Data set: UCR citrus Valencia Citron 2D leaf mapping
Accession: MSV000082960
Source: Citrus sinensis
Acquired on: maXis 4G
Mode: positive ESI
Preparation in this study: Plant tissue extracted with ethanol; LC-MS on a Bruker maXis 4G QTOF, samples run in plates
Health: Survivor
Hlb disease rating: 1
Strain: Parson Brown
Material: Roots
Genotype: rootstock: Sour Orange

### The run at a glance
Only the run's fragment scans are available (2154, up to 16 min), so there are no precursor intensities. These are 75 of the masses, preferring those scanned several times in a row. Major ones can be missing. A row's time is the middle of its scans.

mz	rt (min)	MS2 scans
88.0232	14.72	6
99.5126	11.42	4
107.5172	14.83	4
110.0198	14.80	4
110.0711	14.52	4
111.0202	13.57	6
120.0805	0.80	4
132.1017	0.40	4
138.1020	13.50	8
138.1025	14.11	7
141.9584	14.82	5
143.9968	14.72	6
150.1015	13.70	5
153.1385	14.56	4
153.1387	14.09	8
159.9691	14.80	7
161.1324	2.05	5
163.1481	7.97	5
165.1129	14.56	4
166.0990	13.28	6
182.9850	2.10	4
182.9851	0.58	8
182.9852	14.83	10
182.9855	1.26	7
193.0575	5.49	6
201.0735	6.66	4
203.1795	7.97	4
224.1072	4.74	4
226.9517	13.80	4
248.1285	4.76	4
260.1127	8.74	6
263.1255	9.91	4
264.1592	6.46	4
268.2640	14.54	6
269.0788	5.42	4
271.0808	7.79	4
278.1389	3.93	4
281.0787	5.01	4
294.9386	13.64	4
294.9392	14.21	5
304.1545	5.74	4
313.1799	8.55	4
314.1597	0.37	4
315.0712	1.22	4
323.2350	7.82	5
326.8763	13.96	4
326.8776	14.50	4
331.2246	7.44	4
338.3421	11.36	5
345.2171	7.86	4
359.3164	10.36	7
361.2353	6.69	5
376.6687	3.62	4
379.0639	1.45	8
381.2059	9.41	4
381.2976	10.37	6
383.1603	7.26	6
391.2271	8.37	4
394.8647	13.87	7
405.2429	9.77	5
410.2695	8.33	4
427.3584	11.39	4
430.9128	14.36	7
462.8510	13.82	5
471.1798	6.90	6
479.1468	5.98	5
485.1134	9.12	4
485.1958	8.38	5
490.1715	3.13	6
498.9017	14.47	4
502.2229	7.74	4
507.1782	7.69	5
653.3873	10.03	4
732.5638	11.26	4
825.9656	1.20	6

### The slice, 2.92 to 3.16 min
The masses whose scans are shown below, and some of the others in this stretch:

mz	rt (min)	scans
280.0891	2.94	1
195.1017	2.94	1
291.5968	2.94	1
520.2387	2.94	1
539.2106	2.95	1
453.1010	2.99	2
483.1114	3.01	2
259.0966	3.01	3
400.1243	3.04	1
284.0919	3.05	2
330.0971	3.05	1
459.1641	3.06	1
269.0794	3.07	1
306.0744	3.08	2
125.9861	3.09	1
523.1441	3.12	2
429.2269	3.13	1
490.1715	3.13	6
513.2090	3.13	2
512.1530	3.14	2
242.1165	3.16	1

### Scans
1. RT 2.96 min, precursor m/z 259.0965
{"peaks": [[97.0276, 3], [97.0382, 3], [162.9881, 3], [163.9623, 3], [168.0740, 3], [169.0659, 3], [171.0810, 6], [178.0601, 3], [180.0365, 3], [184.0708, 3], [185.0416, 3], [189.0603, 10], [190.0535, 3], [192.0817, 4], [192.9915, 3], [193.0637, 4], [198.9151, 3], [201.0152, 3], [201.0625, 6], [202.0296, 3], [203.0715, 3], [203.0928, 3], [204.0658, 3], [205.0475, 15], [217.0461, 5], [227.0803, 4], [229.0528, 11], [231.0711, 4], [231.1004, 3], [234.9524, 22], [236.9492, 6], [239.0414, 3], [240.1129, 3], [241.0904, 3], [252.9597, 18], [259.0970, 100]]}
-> Ion formula probably C15H15O4+.

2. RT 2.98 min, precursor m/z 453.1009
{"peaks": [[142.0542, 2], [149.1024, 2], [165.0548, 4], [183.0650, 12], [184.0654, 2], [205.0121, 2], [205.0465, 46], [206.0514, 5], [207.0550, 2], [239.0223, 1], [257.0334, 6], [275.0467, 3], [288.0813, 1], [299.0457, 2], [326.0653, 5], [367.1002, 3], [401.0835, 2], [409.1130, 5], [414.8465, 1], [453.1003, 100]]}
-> Ion C18H22NaO12+, likely [M+Na]+ of C18H22O12; structure open.
Annotated peaks:
  165.0548 = C9H9O3+
  183.0650 = C9H11O4+
  205.0465 = C9H10NaO4+
  367.1002 = C15H20NaO9+ (loss of C3H2O3)
  409.1130 = C17H22NaO10+ (loss of CO2)
  453.1003 = C18H22NaO12+ (precursor)

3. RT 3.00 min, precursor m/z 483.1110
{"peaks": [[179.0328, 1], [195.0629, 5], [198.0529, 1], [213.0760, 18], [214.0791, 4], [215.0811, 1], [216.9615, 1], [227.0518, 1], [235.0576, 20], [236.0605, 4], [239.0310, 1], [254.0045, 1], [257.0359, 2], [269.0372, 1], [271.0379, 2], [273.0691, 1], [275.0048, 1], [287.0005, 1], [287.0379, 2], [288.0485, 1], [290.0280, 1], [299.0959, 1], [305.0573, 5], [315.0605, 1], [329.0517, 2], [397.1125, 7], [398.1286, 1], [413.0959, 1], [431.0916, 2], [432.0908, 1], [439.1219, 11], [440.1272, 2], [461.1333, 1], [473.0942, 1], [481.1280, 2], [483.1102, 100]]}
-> Ion C19H24NaO13+, likely [M+Na]+ of C19H24O13; structure open. Another ion of the same compound would help confirm this.
Annotated peaks:
  195.0629 = C8H12NaO4+
  213.0760 = C10H13O5+
  227.0518 = C8H12NaO6+
  235.0576 = C10H12NaO5+
  275.0048 = C9H7O10+
  287.0005 = C8H8NaO10+
  299.0959 = C10H19O10+
  329.0517 = C13H13O10+
  439.1219 = C18H24NaO11+ (loss of CO2)
  483.1102 = C19H24NaO13+ (precursor)

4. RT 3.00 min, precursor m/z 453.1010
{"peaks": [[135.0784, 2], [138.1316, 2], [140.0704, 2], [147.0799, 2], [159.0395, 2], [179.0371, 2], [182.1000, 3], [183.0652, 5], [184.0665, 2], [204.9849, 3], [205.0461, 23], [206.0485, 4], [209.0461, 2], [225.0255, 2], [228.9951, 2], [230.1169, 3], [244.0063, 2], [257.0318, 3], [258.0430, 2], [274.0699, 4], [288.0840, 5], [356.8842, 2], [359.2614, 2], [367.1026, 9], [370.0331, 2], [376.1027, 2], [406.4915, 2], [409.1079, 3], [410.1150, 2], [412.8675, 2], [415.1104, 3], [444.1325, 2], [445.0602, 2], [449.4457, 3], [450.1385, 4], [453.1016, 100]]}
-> Ion C18H22NaO12+, likely [M+Na]+ of C18H22O12; structure open. A better scan would help confirm this.
Annotated peaks:
  135.0784 = C7H12NaO+
  147.0799 = C10H11O+
  183.0652 = C9H11O4+
  205.0461 = C9H10NaO4+
  209.0461 = C10H9O5+
  225.0255 = C6H9O9+
  228.9951 = C6H6NaO8+
  409.1079 = C17H22NaO10+ (loss of CO2)
  453.1016 = C18H22NaO12+ (precursor)

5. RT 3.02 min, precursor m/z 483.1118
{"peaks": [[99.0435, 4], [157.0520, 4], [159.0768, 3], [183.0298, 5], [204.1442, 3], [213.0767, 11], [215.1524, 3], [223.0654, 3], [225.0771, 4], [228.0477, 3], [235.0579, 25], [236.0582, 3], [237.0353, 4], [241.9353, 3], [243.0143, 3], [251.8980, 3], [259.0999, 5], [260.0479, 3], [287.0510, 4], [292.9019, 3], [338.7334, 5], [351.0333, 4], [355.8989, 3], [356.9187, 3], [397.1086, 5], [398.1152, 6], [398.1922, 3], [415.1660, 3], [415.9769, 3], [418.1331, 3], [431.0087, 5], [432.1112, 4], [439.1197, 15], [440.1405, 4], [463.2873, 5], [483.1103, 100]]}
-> Ion C19H24NaO13+, likely [M+Na]+ of C19H24O13; structure open. Another ion of the same compound would help confirm this.
Annotated peaks:
  99.0435 = C5H7O2+
  159.0768 = C9H12NaO+
  183.0298 = C8H7O5+
  213.0767 = C10H13O5+
  225.0771 = C11H13O5+
  243.0143 = C9H7O8+
  259.0999 = C8H19O9+
  287.0510 = C13H12NaO6+
  351.0333 = C13H12NaO10+
  397.1086 = C16H22NaO10+ (loss of C3H2O3)
  439.1197 = C18H24NaO11+ (loss of CO2)
  483.1103 = C19H24NaO13+ (precursor)

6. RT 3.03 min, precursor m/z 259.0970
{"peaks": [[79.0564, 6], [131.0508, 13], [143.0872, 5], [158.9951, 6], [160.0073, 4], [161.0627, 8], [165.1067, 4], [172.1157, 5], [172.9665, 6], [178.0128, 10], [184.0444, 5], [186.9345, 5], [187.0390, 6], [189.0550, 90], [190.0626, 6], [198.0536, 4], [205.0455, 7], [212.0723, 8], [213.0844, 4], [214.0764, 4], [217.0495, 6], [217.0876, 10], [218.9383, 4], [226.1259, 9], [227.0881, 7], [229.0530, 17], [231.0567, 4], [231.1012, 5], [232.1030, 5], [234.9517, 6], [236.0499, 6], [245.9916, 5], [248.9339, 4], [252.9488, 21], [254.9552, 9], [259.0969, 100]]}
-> Ion C15H15O4+, likely [M+H]+ of C15H14O4; structure open.
Annotated peaks:
  187.0390 = C11H7O3+ (loss of C4H8O)
  189.0550 = C11H9O3+ (loss of C4H6O)
  217.0495 = C12H9O4+ (loss of C3H6)
  217.0876 = C13H13O3+ (loss of C2H2O)
  231.1012 = C14H15O3+ (loss of CO)
  259.0969 = C15H15O4+ (precursor)

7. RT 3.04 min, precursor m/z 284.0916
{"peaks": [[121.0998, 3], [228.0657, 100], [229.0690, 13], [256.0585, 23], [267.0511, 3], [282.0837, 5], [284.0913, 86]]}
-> Ion formula probably C16H14NO4+. A better scan would help confirm this.
Annotated peaks:
  228.0657 = C13H10NO3+ (loss of C3H4O)
  256.0585 = C14H10NO4+ (loss of C2H4)
  284.0913 = C16H14NO4+ (precursor)

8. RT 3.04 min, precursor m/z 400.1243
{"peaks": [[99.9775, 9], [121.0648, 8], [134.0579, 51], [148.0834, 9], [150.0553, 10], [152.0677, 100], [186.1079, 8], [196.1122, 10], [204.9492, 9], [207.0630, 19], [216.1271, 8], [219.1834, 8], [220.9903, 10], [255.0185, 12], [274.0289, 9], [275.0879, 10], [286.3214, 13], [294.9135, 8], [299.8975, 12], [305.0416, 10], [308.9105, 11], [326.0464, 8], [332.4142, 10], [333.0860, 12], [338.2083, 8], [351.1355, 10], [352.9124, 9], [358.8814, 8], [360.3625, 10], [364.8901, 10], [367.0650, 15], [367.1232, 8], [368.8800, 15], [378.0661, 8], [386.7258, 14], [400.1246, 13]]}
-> Ion C17H22NO10+, likely [M+H]+ of C17H21NO10; structure open. A better scan would help confirm this.
Chance of each structure for C17H21NO10 [M+H]+:
  CNc1ccccc1C(=O)OC1OC(COC(=O)CC(=O)O)C(O)C(O)C1O (in silico), p=0.12
  something else, p=0.88
Annotated peaks:
  121.0648 = C8H9O+
  150.0553 = C8H8NO2+
  196.1122 = C14H14N+
  400.1246 = C17H22NO10+ (precursor)

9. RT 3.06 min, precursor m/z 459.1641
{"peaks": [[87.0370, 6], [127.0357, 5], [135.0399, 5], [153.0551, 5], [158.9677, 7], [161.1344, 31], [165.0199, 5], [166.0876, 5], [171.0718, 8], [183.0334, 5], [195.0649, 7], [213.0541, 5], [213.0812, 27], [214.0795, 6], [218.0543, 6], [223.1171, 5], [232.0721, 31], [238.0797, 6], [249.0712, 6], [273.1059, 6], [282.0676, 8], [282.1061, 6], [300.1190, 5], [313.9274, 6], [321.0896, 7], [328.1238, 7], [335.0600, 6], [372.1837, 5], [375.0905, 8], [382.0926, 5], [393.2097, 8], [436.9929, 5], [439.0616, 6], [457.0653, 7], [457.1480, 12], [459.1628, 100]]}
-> Ion formula probably C22H28NaO9+. A better scan would help confirm this.

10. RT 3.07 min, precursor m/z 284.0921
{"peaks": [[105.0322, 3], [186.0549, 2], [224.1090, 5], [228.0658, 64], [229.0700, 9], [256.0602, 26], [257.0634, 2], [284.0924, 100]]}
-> The ion is C16H14NO4+.
Annotated peaks:
  105.0322 = C7H5O+
  228.0658 = C13H10NO3+ (loss of C3H4O)
  256.0602 = C14H10NO4+ (loss of C2H4)
  284.0924 = C16H14NO4+ (precursor)

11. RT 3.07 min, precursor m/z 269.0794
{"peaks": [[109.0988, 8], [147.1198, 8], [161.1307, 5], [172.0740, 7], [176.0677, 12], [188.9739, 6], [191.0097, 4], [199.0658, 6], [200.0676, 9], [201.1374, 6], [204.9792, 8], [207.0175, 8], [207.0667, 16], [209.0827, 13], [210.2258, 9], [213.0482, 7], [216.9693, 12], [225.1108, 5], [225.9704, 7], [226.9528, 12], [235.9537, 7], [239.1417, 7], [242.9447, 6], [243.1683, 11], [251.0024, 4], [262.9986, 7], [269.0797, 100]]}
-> The ion is C14H14NaO4+. Another ion of the same compound would help confirm this.

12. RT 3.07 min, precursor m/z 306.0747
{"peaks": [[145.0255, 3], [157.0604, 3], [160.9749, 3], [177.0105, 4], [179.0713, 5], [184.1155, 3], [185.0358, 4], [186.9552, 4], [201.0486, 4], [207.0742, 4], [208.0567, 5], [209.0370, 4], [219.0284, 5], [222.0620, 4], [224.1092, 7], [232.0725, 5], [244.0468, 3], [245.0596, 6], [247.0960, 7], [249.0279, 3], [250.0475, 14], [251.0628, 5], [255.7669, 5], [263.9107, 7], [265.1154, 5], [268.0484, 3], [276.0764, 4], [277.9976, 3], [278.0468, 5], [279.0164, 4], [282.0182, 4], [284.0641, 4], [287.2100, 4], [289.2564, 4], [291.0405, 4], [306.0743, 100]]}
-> The ion is C16H13NNaO4+. Another ion of the same compound would help confirm this.

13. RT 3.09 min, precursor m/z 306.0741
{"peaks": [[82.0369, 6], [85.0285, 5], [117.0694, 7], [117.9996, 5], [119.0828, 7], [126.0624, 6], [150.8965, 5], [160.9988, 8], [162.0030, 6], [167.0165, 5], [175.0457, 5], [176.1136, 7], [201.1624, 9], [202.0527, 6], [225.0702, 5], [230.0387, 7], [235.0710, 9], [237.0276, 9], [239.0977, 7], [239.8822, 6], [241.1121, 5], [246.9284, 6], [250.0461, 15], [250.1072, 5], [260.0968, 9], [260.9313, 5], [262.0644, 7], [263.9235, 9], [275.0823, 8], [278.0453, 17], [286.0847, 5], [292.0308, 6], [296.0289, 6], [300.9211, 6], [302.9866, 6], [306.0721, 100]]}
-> The ion is C16H13NNaO4+. Another ion of the same compound would help confirm this.

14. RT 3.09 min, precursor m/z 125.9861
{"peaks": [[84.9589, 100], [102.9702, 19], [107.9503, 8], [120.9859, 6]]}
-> Likely calcium adduct ion: CaC3H4NO2+.

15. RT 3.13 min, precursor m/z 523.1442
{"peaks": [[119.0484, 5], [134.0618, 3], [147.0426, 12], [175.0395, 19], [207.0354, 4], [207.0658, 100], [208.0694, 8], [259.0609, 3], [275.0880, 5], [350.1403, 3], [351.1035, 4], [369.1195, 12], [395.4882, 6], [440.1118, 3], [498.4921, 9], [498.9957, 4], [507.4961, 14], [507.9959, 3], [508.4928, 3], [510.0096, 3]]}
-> Ion C24H27O13+, likely [M+H]+ of C24H26O13; structure open. Likely class: Organooxygen compounds.
Annotated peaks:
  119.0484 = C8H7O+
  147.0426 = C9H7O2+
  175.0395 = C10H7O3+
  207.0658 = C11H11O4+
  369.1195 = C17H21O9+

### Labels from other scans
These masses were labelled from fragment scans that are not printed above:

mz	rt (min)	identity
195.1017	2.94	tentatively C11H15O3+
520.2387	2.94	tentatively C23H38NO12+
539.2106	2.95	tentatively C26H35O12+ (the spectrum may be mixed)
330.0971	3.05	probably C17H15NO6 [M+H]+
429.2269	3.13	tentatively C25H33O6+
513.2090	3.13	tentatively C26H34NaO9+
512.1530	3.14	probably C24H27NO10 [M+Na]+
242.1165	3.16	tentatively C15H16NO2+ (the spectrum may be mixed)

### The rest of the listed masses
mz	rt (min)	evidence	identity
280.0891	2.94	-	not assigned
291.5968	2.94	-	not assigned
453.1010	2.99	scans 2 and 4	probably C18H22O12 [M+Na]+
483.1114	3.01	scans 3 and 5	probably C19H24O13 [M+Na]+
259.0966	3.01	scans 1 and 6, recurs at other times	probably C15H14O4 [M+H]+ (perhaps background, or a peak's tail)
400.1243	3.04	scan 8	probably C17H21NO10 [M+H]+
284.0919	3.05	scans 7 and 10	tentatively C16H14NO4+
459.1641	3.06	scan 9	tentatively C22H28NaO9+
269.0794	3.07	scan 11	probably C14H14NaO4+
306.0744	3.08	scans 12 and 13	probably C16H13NNaO4+
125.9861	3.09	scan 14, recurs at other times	probably a calcium adduct ion (perhaps background, or a peak's tail)
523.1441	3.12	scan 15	probably C24H26O13 [M+H]+
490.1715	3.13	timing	probably [M+H]+ of the molecule that gives 512.1530 (C24H27NO10)

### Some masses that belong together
- At 3.14 min, 2 masses probably come from one molecule, C24H27NO10: 512.1530 [M+Na]+ and 490.1715 [M+H]+.